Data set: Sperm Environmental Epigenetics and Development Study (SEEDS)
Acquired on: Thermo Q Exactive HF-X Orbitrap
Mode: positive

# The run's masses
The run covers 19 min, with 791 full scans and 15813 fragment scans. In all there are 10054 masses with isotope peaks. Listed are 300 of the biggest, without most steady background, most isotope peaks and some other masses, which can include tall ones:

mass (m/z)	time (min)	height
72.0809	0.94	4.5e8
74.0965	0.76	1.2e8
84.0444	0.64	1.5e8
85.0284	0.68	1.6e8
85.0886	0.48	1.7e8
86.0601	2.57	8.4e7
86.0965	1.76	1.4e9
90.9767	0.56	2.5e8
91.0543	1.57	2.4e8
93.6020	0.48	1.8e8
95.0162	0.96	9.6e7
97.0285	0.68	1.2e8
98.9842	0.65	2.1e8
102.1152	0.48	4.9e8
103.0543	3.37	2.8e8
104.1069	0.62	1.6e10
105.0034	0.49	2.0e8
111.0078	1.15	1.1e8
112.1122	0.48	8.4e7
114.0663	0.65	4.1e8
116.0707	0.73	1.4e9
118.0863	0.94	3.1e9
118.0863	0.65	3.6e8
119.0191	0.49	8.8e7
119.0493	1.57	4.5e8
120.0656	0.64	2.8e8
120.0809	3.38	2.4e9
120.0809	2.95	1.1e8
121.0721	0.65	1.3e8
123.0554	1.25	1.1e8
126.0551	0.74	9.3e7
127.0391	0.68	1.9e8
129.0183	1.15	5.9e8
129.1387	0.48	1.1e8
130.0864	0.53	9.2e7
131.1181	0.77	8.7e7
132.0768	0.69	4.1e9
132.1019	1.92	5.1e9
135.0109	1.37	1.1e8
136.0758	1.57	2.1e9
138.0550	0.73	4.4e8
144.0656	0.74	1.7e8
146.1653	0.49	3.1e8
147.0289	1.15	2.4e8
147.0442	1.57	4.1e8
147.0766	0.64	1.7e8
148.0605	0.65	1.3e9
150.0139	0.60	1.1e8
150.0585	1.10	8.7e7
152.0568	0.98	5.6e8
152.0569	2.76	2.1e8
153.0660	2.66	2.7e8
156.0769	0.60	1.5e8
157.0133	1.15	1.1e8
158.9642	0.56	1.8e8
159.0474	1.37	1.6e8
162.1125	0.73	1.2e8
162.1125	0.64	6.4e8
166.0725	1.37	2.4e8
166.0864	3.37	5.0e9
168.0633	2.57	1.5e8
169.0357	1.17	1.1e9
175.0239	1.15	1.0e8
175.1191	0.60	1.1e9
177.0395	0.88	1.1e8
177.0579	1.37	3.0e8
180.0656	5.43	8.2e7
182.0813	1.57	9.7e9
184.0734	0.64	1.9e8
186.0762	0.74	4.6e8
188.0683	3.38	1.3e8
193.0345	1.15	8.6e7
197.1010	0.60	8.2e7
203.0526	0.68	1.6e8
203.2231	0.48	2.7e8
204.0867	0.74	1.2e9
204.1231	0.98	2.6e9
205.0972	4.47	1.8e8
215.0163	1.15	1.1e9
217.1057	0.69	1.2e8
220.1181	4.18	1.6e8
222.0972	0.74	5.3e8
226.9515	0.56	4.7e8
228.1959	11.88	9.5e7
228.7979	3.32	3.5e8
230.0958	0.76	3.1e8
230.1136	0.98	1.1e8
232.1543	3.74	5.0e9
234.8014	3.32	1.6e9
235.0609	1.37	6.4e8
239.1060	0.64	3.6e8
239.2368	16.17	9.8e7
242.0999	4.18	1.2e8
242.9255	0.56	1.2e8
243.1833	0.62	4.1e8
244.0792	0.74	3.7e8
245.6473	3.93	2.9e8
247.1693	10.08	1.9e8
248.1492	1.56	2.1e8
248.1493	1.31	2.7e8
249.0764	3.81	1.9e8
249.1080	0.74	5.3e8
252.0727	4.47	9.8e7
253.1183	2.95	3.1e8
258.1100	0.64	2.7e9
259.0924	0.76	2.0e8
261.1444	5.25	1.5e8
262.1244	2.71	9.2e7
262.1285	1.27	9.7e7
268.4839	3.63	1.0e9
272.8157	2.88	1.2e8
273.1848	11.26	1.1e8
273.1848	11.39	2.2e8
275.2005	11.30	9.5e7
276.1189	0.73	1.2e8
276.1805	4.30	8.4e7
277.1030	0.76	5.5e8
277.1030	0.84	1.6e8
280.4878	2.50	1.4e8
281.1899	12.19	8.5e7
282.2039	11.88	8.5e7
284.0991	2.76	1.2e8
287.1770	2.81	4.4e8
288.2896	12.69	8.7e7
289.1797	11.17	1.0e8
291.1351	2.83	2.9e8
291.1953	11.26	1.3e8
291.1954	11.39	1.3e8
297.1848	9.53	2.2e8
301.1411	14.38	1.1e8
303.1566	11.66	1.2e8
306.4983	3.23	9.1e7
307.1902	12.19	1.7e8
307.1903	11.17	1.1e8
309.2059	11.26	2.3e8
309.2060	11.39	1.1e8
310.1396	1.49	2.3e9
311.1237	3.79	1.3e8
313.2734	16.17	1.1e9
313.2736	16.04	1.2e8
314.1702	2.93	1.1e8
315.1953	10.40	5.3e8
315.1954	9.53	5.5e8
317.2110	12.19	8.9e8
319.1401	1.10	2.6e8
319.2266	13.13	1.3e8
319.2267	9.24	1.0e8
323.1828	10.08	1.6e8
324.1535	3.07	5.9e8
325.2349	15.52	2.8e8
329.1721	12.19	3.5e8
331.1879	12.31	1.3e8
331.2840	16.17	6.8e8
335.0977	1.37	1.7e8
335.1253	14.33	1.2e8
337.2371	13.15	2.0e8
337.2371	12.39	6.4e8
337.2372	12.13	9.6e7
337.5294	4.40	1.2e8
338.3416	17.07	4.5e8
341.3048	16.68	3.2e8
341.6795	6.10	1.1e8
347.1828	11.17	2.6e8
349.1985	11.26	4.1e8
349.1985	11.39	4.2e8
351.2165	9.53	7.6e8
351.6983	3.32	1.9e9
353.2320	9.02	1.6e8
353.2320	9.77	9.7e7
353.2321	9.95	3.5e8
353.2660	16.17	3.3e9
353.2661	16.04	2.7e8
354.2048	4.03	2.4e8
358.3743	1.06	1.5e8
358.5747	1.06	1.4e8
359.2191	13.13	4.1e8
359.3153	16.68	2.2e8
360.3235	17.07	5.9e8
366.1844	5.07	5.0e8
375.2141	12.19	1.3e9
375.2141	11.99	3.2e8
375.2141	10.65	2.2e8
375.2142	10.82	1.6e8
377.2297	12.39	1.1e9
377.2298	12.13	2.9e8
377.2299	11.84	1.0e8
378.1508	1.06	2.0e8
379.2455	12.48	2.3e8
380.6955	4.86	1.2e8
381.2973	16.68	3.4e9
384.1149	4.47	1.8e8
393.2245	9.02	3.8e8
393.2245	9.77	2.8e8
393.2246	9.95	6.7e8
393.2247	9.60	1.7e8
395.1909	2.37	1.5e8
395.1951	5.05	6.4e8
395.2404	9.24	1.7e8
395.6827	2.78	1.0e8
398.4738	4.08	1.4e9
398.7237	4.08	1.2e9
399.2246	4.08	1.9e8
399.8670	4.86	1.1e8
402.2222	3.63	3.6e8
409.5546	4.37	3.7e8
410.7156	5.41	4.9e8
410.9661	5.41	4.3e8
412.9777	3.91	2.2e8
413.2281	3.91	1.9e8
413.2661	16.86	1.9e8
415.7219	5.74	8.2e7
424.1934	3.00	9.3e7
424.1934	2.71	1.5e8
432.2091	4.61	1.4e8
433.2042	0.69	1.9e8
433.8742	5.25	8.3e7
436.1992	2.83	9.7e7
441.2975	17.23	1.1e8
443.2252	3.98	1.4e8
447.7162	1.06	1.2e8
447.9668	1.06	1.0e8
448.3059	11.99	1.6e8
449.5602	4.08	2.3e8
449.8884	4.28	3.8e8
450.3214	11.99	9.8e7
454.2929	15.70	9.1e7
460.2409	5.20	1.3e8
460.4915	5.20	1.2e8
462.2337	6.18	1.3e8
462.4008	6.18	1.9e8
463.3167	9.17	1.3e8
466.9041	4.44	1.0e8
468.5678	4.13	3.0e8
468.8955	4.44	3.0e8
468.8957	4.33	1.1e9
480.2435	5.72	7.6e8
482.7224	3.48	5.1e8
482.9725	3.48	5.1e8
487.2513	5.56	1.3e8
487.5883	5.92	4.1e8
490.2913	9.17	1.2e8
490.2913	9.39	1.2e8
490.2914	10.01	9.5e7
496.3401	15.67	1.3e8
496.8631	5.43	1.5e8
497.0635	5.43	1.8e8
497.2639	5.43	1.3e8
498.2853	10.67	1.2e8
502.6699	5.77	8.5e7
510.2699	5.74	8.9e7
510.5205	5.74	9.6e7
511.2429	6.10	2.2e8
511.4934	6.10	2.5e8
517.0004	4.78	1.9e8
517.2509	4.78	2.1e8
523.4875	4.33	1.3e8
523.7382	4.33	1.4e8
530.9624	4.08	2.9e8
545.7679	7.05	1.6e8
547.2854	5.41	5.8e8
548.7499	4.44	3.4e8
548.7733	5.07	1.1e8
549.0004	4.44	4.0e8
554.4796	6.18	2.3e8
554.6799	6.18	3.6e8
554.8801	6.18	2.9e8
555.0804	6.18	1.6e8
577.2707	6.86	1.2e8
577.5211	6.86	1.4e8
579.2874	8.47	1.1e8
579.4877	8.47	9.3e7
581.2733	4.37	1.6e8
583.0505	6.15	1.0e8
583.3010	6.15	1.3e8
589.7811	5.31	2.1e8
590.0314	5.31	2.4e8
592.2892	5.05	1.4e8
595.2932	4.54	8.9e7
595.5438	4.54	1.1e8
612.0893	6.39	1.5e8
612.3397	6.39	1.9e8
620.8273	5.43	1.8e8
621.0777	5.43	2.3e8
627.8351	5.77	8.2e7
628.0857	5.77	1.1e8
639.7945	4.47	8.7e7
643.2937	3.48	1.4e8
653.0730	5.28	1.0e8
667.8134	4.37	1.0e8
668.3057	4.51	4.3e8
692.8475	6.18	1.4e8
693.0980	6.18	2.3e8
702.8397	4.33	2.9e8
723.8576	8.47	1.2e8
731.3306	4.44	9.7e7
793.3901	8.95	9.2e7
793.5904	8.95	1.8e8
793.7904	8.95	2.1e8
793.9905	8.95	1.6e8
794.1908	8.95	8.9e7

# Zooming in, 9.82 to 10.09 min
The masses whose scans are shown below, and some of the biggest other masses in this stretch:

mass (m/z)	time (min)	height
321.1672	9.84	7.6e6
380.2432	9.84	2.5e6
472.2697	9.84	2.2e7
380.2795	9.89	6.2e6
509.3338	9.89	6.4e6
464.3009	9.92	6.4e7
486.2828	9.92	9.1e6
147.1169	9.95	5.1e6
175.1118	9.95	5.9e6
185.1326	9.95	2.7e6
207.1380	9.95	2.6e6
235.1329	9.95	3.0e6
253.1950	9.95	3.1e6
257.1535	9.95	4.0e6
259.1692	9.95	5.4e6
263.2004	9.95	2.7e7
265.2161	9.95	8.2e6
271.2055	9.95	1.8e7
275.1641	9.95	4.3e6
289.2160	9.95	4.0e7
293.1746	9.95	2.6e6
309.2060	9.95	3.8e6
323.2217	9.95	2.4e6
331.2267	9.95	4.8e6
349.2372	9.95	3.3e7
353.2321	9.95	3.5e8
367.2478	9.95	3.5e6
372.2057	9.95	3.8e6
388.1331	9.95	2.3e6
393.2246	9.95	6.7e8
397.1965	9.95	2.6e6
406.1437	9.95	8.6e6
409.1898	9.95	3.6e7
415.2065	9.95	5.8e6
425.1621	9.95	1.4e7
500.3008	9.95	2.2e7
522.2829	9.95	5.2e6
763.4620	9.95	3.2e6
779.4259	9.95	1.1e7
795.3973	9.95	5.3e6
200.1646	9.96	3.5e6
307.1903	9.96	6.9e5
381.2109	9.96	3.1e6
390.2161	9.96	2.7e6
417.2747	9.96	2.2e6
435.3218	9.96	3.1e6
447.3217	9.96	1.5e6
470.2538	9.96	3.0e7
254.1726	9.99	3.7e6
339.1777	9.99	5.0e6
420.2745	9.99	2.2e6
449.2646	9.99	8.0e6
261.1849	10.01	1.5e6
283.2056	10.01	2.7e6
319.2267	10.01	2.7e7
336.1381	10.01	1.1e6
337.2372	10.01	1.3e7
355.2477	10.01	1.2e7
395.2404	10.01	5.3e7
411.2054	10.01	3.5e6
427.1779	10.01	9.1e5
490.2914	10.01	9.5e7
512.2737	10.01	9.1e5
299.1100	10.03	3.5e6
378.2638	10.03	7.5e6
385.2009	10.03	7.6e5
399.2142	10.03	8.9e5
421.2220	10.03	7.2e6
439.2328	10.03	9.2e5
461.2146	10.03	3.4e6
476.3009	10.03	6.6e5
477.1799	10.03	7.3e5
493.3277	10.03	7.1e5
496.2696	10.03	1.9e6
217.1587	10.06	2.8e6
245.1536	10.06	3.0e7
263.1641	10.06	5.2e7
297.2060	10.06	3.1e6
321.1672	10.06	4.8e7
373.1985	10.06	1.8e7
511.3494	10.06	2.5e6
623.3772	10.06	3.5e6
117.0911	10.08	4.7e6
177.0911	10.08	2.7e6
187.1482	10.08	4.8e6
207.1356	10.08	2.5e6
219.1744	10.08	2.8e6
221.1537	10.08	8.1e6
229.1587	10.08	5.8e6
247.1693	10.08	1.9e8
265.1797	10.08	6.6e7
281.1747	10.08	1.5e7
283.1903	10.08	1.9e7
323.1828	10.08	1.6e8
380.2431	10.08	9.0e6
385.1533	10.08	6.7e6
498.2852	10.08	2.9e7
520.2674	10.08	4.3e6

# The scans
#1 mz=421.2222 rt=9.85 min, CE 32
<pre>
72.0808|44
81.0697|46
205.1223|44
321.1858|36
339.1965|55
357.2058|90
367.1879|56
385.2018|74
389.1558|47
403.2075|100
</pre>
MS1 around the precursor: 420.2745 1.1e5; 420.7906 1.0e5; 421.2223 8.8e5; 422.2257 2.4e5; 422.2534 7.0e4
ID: Precursor loses 2 H2O to 385.2018, CH2O2 + H2O to 357.2058. Fragments with one fitting formula: 81.0697 C6H9+, 72.0808 C4H10N+. No formula scored well. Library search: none.

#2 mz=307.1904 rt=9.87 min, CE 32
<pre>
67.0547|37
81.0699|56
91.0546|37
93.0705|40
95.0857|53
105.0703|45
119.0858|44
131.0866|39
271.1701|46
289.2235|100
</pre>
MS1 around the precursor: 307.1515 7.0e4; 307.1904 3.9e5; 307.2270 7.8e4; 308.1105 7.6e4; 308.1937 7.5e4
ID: Composition C18H27O4+; not identified further.
Peak formulas, by exact mass: 67.0547: C5H7+; 81.0699: C6H9+; 91.0546: C7H7+; 93.0705: C7H9+; 95.0857: C7H11+; 105.0703: C8H9+; 119.0858: C9H11+; 131.0866: C10H11+; 271.1701: C18H23O2+ (2 H2O lost)

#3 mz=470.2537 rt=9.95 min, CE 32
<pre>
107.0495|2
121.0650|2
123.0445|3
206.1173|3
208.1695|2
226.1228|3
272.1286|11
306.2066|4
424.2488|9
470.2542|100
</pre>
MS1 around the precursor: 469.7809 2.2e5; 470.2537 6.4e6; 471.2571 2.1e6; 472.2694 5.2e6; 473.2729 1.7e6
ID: Composition C27H36NO6+; not identified further.
Peak formulas, by exact mass: 107.0495: C7H7O+; 121.0650: C8H9O+; 123.0445: C7H7O2+; 206.1173: C12H16NO2+; 208.1695: C13H22NO+; 226.1228: C15H16NO+; 272.1286: C16H18NO3+; 306.2066: C18H28NO3+; 424.2488: C26H34NO4+ (CH2O2 lost); 470.2542: C27H36NO6+ precursor

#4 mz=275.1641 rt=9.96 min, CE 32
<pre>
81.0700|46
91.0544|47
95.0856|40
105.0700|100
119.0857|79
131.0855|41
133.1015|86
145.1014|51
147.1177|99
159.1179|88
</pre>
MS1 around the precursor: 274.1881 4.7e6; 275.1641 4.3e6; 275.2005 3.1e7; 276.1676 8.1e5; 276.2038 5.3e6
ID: Composition C17H23O3+; not identified further.
Peak formulas, by exact mass: 81.0700: C6H9+; 91.0544: C7H7+; 95.0856: C7H11+; 105.0700: C8H9+; 119.0857: C9H11+; 131.0855: C10H11+; 133.1015: C10H13+; 145.1014: C11H13+; 147.1177: C11H15+; 159.1179: C12H15+

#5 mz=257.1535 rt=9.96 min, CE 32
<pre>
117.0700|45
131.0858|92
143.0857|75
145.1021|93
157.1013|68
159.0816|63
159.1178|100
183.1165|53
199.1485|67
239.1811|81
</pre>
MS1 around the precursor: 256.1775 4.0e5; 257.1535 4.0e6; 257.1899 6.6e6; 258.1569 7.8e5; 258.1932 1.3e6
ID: Composition C17H21O2+; not identified further.
Peak formulas, by exact mass: 117.0700: C9H9+; 131.0858: C10H11+; 143.0857: C11H11+; 145.1021: C11H13+; 157.1013: C12H13+; 159.0816: C11H11O+ (C6H10O lost); 159.1178: C12H15+ (C5H6O2 lost); 183.1165: C14H15+ (C3H6O2 lost); 199.1485: C15H19+ (C2H2O2 lost)

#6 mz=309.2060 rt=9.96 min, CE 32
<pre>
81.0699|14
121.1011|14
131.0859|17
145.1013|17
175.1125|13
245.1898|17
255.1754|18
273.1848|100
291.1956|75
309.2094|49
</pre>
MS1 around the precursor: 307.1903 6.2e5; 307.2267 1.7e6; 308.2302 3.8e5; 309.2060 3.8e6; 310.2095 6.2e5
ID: Composition C18H29O4+; not identified further.
Peak formulas, by exact mass: 81.0699: C6H9+; 121.1011: C9H13+; 131.0859: C10H11+; 145.1013: C11H13+; 175.1125: C12H15O+; 245.1898: C17H25O+ (CH2O2 + H2O lost); 255.1754: C18H23O+ (3 H2O lost); 273.1848: C18H25O2+ (2 H2O lost); 291.1956: C18H27O3+ (H2O lost); 309.2094: C18H29O4+ precursor

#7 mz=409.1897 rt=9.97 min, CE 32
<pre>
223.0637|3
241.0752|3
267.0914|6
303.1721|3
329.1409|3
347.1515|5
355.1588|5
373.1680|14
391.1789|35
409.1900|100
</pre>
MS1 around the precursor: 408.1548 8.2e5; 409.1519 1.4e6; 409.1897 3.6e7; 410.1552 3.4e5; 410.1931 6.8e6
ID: Likely metal adduct ion.

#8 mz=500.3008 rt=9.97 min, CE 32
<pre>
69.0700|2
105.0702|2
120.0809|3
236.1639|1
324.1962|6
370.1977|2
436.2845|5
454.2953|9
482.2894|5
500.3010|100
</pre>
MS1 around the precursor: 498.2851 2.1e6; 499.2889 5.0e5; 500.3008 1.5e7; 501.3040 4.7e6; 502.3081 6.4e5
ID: Composition C29H42NO6+; not identified further.
Peak formulas, by exact mass: 69.0700: C5H9+; 105.0702: C8H9+; 120.0809: C8H10N+; 236.1639: C14H22NO2+; 324.1962: C21H26NO2+; 436.2845: C28H38NO3+ (CH2O2 + H2O lost); 454.2953: C28H40NO4+ (CH2O2 lost); 482.2894: C29H40NO5+ (H2O lost); 500.3010: C29H42NO6+ precursor

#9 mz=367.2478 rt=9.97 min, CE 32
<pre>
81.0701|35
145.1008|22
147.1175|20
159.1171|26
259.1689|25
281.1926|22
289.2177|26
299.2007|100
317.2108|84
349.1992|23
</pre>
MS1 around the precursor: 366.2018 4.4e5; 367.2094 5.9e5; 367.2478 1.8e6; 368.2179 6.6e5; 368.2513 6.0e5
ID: Fragments with one fitting formula: 159.1171 C12H15+, 147.1175 C11H15+, 145.1008 C11H13+, 81.0701 C6H9+. No formula scored well. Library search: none.

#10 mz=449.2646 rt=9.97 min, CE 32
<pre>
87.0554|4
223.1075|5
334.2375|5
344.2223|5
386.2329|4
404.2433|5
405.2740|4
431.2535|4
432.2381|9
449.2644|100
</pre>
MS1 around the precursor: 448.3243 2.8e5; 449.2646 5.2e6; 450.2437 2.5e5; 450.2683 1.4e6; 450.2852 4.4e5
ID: Likely formula C24H36N2O6 ([M+H]+, ion C24H37N2O6+).
Peak formulas, by exact mass: 87.0554: C3H7N2O+; 223.1075: C11H15N2O3+; 334.2375: C20H32NO3+; 344.2223: C21H30NO3+; 386.2329: C23H32NO4+ (CH5NO2 lost); 404.2433: C23H34NO5+ (CH3NO lost); 405.2740: C23H37N2O4+ (CO2 lost); 431.2535: C24H35N2O5+ (H2O lost); 432.2381: C24H34NO6+ (NH3 lost); 449.2644: C24H37N2O6+ precursor

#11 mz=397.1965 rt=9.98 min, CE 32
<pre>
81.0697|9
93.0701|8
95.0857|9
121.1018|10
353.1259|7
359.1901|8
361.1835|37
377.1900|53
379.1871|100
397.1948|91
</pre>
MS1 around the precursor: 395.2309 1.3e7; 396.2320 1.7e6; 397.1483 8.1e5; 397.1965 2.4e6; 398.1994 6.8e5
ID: Precursor loses H2O to 379.1871, HF to 377.1900. Fragments with one fitting formula: 121.1018 C9H13+, 95.0857 C7H11+, 93.0701 C7H9+, 81.0697 C6H9+. No formula scored well. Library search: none.

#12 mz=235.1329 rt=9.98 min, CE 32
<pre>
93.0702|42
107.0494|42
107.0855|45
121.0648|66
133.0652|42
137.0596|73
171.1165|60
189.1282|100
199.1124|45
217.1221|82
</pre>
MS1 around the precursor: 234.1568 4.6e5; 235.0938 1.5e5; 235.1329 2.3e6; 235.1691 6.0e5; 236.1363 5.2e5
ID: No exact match. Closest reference: Dihydroartemisinin, CC1CCC2C(C)C(O)OC3OC4(C)CCC1C32OO4 ([M+H-2H2O]+ 249.1485), shifted by -14.0157 (-CH2). That gives C14H19O3+. The link is tentative.
Peak formulas, by exact mass: 93.0702: C7H9+; 107.0494: C7H7O+; 107.0855: C8H11+; 121.0648: C8H9O+; 133.0652: C9H9O+; 137.0596: C8H9O2+ (C6H10O lost); 171.1165: C13H15+ (CH2O2 + H2O lost); 189.1282: C13H17O+ (CH2O2 lost); 199.1124: C14H15O+ (2 H2O lost); 217.1221: C14H17O2+ (H2O lost)

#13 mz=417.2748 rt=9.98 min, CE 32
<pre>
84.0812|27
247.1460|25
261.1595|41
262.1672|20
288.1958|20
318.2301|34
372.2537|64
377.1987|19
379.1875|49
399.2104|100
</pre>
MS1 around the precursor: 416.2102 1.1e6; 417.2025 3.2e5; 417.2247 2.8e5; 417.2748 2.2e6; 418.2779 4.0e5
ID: Precursor loses CH3NO to 372.2537. Fragments with one fitting formula: 84.0812 C5H10N+. Commonly read as 84.0812 (lysine or pipecolate immonium), though other structures fit. No formula scored well. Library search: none.

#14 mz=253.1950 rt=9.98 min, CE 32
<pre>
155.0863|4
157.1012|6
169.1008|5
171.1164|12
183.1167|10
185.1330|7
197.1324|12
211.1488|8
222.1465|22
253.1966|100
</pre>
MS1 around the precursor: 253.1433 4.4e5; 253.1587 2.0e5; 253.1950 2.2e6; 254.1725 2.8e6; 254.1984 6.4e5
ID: Composition C19H25+; not identified further.
Peak formulas, by exact mass: 155.0863: C12H11+ (C7H14 lost); 157.1012: C12H13+ (C7H12 lost); 169.1008: C13H13+ (C6H12 lost); 171.1164: C13H15+ (C6H10 lost); 183.1167: C14H15+ (C5H10 lost); 185.1330: C14H17+ (C5H8 lost); 197.1324: C15H17+ (C4H8 lost); 211.1488: C16H19+ (C3H6 lost); 253.1966: C19H25+ precursor

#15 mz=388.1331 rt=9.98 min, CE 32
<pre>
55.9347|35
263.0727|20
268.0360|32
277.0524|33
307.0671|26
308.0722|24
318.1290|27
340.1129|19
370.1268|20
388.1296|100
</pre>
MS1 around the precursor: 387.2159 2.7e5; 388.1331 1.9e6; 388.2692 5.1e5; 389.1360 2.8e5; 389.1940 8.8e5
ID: Probably not a sample metabolite as such: iron adduct ion, FeC17H31NO3Cl+.

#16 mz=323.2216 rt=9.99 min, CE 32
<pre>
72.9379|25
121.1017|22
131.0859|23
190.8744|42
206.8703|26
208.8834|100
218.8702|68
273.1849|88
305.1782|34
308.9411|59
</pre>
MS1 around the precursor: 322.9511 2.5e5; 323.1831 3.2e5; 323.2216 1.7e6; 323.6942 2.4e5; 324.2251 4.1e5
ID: Fragments with one fitting formula: 131.0859 C10H11+, 121.1017 C9H13+. No formula scored well. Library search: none.

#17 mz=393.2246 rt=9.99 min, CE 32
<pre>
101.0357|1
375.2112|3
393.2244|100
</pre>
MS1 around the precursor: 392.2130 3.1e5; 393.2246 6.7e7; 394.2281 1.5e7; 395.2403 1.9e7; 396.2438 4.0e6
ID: Composition C20H34NaO6+; not identified further. A better scan would help confirm this.

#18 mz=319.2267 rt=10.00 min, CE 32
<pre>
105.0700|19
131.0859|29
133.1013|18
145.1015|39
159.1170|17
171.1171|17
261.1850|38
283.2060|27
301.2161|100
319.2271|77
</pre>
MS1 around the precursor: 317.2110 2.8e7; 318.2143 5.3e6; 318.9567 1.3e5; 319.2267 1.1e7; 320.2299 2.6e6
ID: Composition C20H31O3+; not identified further.
Peak formulas, by exact mass: 105.0700: C8H9+; 131.0859: C10H11+; 133.1013: C10H13+; 145.1015: C11H13+; 159.1170: C12H15+; 171.1171: C13H15+; 261.1850: C17H25O2+ (C3H6O lost); 283.2060: C20H27O+ (2 H2O lost); 301.2161: C20H29O2+ (H2O lost); 319.2271: C20H31O3+ precursor

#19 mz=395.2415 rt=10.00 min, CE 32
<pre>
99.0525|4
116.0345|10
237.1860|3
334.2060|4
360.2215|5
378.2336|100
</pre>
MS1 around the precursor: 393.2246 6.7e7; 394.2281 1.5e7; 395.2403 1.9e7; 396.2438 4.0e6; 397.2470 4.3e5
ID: Composition C20H36NaO6+; not identified further. A better scan would help confirm this. Much of the strong signal is not assigned to this ion.

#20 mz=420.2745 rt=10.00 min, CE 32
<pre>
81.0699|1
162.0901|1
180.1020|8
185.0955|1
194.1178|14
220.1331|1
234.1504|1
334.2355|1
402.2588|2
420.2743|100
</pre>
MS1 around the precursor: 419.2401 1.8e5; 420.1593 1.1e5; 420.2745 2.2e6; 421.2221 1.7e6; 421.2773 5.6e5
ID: Ion formula probably C24H38NO5+.
Peak formulas, by exact mass: 81.0699: C6H9+; 180.1020: C10H14NO2+; 185.0955: C13H13O+; 194.1178: C11H16NO2+; 220.1331: C13H18NO2+; 420.2743: C24H38NO5+ precursor

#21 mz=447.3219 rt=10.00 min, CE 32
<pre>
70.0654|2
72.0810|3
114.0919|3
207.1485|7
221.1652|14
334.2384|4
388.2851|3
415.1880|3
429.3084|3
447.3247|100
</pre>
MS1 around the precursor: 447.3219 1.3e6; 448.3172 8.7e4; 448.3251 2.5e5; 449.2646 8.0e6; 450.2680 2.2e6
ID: Ion formula probably C26H43N2O4+.
Peak formulas, by exact mass: 70.0654: C4H8N+; 72.0810: C4H10N+; 114.0919: C6H12NO+; 207.1485: C12H19N2O+; 221.1652: C13H21N2O+; 334.2384: C20H32NO3+; 388.2851: C24H38NO3+ (C2H5NO lost); 447.3247: C26H43N2O4+ precursor

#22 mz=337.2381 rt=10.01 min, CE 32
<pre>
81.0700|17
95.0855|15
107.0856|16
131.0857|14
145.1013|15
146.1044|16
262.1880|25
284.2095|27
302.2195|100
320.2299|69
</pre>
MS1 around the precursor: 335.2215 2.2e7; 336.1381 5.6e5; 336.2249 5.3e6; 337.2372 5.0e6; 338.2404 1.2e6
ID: Composition C20H33O4+; not identified further. A better scan would help confirm this. Much of the strong signal is not assigned to this ion.

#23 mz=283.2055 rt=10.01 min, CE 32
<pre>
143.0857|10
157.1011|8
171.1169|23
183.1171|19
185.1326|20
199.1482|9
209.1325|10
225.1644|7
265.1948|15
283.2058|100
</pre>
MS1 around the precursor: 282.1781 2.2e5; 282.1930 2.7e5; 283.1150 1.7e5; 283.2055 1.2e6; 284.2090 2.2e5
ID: Composition C20H27O+; not identified further.
Peak formulas, by exact mass: 143.0857: C11H11+; 157.1011: C12H13+; 171.1169: C13H15+; 183.1171: C14H15+; 185.1326: C14H17+ (C6H10O lost); 199.1482: C15H19+ (C5H8O lost); 209.1325: C16H17+ (C4H10O lost); 225.1644: C17H21+ (C3H6O lost); 265.1948: C20H25+ (H2O lost); 283.2058: C20H27O+ precursor

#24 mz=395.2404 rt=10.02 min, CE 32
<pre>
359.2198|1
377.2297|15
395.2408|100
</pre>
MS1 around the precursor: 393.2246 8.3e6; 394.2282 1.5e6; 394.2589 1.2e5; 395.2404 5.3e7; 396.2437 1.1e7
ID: Likely formula C20H36O6 ([M+Na]+, ion C20H36NaO6+).
Peak formulas, by exact mass: 377.2297: C20H34NaO5+ (H2O lost); 395.2408: C20H36NaO6+ precursor

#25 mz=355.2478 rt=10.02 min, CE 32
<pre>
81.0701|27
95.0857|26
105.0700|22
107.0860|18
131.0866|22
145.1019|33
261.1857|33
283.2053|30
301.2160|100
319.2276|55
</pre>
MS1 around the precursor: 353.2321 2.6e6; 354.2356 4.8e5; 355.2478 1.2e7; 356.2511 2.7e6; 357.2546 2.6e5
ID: Composition C20H35O5+; not identified further.
Peak formulas, by exact mass: 81.0701: C6H9+; 95.0857: C7H11+; 105.0700: C8H9+; 107.0860: C8H11+; 131.0866: C10H11+; 145.1019: C11H13+; 261.1857: C17H25O2+; 283.2053: C20H27O+; 301.2160: C20H29O2+ (3 H2O lost); 319.2276: C20H31O3+ (2 H2O lost)
Possible structures for C20H34O5 [M+H]+ (probability): CC1CCC2(CO)C(C(=O)O)=CCCC2C1(C)CCC(CO)CCO: 6%; dinoprost, CCCCCC(O)C=CC1C(O)CC(O)C1CC=CCCCC(=O)O: 5%; other: 89%

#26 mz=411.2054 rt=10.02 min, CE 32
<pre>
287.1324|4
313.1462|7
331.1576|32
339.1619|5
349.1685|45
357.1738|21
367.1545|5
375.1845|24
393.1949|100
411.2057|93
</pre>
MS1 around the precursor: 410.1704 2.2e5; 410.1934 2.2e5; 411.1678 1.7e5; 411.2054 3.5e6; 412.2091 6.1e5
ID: Precursor loses H2O to 393.1949, 2 H2O to 375.1845, 3 H2O to 357.1738. No formula scored well. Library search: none.

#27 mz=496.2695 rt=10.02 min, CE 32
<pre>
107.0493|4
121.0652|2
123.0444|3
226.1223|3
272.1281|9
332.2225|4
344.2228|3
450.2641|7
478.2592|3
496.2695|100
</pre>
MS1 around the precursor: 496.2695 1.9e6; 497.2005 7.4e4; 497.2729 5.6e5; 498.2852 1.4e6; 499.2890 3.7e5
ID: Ion formula probably C29H38NO6+.
Peak formulas, by exact mass: 107.0493: C7H7O+; 121.0652: C8H9O+; 123.0444: C7H7O2+; 226.1223: C15H16NO+; 272.1281: C16H18NO3+; 332.2225: C20H30NO3+; 344.2228: C21H30NO3+; 450.2641: C28H36NO4+ (CH2O2 lost); 478.2592: C29H36NO5+ (H2O lost); 496.2695: C29H38NO6+ precursor

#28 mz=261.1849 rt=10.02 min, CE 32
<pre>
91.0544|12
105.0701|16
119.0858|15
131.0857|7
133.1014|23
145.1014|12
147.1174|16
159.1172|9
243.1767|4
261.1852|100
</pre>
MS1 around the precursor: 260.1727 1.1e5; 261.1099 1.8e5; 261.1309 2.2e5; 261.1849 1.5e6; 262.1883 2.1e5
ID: Elutes with scan 25, which has this ion among its fragments, so it may be a piece broken off in the ion source. Going by this scan only: Composition C17H25O2+; not identified further.
Peak formulas, by exact mass: 91.0544: C7H7+; 105.0701: C8H9+; 119.0858: C9H11+; 131.0857: C10H11+; 133.1014: C10H13+; 145.1014: C11H13+; 147.1174: C11H15+; 159.1172: C12H15+; 261.1852: C17H25O2+ precursor

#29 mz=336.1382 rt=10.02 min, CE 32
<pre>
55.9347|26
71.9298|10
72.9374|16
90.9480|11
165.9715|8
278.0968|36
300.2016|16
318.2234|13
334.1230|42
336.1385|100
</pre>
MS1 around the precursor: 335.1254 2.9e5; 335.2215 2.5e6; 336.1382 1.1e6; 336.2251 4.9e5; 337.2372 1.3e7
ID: Probably not a sample metabolite as such: iron adduct ion, FeC17H28O3+.

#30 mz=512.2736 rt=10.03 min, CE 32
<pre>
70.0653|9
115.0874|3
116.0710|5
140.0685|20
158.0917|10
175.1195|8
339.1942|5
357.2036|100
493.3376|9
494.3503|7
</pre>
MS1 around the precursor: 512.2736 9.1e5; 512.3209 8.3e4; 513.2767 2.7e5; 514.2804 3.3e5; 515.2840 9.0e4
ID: Composition C26H39N3NaO6+; not identified further. This ion alone may not settle the call.
Peak formulas, by exact mass: 70.0653: C4H8N+; 116.0710: C5H10NO2+; 140.0685: C5H11NNaO2+; 158.0917: C6H12N3O2+; 339.1942: C20H28NaO3+

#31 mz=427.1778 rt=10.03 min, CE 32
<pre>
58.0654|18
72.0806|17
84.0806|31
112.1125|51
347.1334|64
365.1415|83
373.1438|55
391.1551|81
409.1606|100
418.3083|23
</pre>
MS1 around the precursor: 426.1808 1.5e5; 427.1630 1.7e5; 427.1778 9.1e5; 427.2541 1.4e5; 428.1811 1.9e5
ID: Fragments with one fitting formula: 112.1125 C7H14N+, 84.0806 C5H10N+, 72.0806 C4H10N+, 58.0654 C3H8N+. Commonly read as 84.0806 (lysine or pipecolate immonium), though other structures fit. No formula scored well. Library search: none.

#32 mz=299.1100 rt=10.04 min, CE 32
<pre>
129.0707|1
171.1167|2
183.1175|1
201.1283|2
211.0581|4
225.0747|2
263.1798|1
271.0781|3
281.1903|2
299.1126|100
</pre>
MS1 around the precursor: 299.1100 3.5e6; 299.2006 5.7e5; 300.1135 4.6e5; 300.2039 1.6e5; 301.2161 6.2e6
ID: Precursor loses C2H4 to 271.0781. Fragments with one fitting formula: 171.1167 C13H15+. No formula scored well. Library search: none.

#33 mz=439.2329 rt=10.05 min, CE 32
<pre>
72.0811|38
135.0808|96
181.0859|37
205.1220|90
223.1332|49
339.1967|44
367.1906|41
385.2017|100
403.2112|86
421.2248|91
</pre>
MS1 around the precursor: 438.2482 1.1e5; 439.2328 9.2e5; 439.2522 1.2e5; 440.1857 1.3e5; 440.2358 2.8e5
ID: Precursor loses 2 H2O to 403.2112, 3 H2O to 385.2017. Fragments with one fitting formula: 135.0808 C9H11O+, 72.0811 C4H10N+. No formula scored well. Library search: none.

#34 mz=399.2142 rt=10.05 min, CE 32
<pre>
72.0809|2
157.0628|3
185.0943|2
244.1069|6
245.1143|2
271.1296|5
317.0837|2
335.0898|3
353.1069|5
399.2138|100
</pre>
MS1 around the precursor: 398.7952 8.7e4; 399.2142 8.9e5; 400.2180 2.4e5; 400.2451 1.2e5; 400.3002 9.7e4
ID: Fragments with one fitting formula: 72.0809 C4H10N+. No formula scored well. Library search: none.

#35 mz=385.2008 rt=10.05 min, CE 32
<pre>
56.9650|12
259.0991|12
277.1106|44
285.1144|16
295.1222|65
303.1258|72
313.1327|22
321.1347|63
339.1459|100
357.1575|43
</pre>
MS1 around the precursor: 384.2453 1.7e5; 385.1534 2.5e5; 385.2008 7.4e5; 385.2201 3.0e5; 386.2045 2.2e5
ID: Composition C23H29O5+; not identified further. A better scan would help confirm this. Much of the strong signal is not assigned to this ion.

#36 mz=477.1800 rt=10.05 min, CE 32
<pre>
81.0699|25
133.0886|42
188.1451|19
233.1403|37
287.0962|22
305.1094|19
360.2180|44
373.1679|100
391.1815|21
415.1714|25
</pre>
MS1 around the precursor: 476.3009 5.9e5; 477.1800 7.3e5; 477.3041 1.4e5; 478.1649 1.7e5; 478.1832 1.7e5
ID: Fragments with one fitting formula: 81.0699 C6H9+. No formula scored well. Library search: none.

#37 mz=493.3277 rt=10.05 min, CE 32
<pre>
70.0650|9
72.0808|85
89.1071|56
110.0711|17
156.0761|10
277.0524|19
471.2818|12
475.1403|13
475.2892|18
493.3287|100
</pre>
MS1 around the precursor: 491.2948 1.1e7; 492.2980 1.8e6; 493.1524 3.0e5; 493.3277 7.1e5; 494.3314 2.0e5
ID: Ion formula probably C27H45N2O6+. This ion alone may not settle the call.
Peak formulas, by exact mass: 70.0650: C4H8N+; 72.0808: C4H10N+; 89.1071: C4H13N2+; 493.3287: C27H45N2O6+ precursor

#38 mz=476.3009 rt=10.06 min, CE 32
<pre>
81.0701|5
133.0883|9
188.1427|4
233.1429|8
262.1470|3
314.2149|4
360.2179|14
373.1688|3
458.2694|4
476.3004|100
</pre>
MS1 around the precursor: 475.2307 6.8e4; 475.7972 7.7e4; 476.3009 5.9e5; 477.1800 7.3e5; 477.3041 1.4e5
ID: Ion formula probably C27H42NO6+.
Peak formulas, by exact mass: 81.0701: C6H9+; 188.1427: C13H18N+; 360.2179: C21H30NO4+; 476.3004: C27H42NO6+ precursor

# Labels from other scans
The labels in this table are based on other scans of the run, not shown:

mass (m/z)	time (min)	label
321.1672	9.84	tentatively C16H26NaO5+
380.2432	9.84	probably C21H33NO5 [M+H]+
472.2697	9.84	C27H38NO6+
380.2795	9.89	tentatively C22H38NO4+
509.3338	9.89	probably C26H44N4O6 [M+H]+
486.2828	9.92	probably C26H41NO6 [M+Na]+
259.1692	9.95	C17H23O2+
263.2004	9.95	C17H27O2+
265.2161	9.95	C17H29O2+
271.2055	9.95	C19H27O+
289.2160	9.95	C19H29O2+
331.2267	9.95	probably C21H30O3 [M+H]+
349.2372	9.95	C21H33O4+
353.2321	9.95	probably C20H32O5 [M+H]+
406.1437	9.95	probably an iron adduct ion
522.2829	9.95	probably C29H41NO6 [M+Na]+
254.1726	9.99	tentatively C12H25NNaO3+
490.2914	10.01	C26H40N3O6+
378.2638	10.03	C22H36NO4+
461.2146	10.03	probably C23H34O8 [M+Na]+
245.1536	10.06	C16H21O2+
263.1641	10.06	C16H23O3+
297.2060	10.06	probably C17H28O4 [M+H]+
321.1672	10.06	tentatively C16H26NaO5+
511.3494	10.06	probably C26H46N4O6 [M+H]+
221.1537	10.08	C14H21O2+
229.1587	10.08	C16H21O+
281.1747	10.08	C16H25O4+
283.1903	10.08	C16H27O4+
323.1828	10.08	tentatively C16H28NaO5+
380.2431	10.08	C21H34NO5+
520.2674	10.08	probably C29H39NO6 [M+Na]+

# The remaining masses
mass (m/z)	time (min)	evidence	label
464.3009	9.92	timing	probably [M+H]+ of the molecule that gives 486.2828 (C26H41NO6)
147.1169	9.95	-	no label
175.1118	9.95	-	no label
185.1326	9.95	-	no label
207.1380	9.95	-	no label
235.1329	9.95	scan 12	C14H19O3+
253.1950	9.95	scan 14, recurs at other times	C19H25+ (perhaps background, or a peak's tail)
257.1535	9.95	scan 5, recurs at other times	C17H21O2+ (perhaps background, or a peak's tail)
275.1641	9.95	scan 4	C17H23O3+
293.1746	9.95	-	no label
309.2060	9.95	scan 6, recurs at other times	C18H29O4+ (perhaps background, or a peak's tail)
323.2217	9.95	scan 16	no label
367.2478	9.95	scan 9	no label
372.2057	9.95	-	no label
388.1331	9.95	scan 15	probably an iron adduct ion
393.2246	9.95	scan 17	probably C20H34NaO6+, which with 415.2065 and 763.4620 fits [M+Na]+ of C20H34O6
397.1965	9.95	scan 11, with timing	probably [M+2Na-H]+ of the molecule that gives 353.2321 (C20H32O5)
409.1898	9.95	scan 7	probably a metal adduct ion
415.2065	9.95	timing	probably [M+2Na-H]+ of the molecule that gives 393.2246 (C20H34O6)
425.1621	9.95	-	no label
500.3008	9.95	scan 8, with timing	probably [M+H]+ of the molecule that gives 522.2829 (C29H41NO6)
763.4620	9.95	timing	probably [2M+Na]+ of the molecule that gives 393.2246 (C20H34O6)
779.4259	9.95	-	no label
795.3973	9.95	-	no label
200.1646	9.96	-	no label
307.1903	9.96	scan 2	C18H27O4+
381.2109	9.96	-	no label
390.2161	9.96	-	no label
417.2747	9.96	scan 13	no label
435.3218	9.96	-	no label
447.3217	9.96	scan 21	tentatively C26H43N2O4+
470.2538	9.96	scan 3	C27H36NO6+
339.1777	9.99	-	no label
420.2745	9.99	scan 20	tentatively C24H38NO5+
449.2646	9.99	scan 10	probably C24H36N2O6 [M+H]+
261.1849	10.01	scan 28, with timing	C17H25O2+, probably an in-source fragment of the molecule that gives 355.2477 (C20H35O5+)
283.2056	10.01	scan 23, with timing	C20H27O+, probably an in-source fragment of the molecule that gives 355.2477 (C20H35O5+)
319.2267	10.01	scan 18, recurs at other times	C20H31O3+ (perhaps background, or a peak's tail)
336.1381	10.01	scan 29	probably an iron adduct ion
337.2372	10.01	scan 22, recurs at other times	probably C20H33O4+ (the spectrum may be mixed) (perhaps background, or a peak's tail)
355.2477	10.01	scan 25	C20H35O5+
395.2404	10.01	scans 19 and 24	probably C20H36O6 [M+Na]+
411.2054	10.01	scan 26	no label
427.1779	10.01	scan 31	no label
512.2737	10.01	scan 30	probably C26H39N3NaO6+
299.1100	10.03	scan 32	no label
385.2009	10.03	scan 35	probably C23H29O5+ (the spectrum may be mixed)
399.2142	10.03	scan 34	no label
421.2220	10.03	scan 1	no label
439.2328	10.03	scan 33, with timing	probably [M+H]+ of the molecule that gives 461.2146 (C23H34O8)
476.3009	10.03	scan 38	tentatively C27H42NO6+
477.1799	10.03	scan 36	no label
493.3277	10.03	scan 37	tentatively C27H45N2O6+
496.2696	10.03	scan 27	tentatively C29H38NO6+
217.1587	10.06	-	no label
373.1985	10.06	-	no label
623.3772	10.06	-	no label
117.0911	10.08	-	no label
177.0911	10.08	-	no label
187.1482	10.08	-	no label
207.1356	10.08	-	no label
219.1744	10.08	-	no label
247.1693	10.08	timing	probably [M+H-2H2O]+ of the molecule that gives 283.1903 (C16H26O4)
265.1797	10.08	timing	probably [M+H-H2O]+ of the molecule that gives 283.1903 (C16H26O4)
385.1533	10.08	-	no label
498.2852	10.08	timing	probably [M+H]+ of the molecule that gives 520.2674 (C29H39NO6)

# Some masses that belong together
- At 9.92 min, 2 masses probably come from one molecule, C26H41NO6: 486.2828 [M+Na]+ and 464.3009 [M+H]+.
- At 9.95 min, 2 masses probably come from one molecule, C20H32O5: 353.2321 [M+H]+ and 397.1965 [M+2Na-H]+.
- At 9.95 min, 2 masses probably come from one molecule, C29H41NO6: 522.2829 [M+Na]+ and 500.3008 [M+H]+.
- At 9.95 min, 3 masses probably come from one molecule, C20H34O6: 393.2246 [M+Na]+, 415.2065 [M+2Na-H]+ and 763.4620 [2M+Na]+.
- At 10.03 min, 2 masses probably come from one molecule, C23H34O8: 461.2146 [M+Na]+ and 439.2328 [M+H]+.
- At 10.08 min, 2 masses probably come from one molecule, C29H39NO6: 520.2674 [M+Na]+ and 498.2852 [M+H]+.
- At 10.08 min, 3 masses probably come from one molecule, C16H26O4: 283.1903 [M+H]+, 265.1797 [M+H-H2O]+ and 247.1693 [M+H-2H2O]+.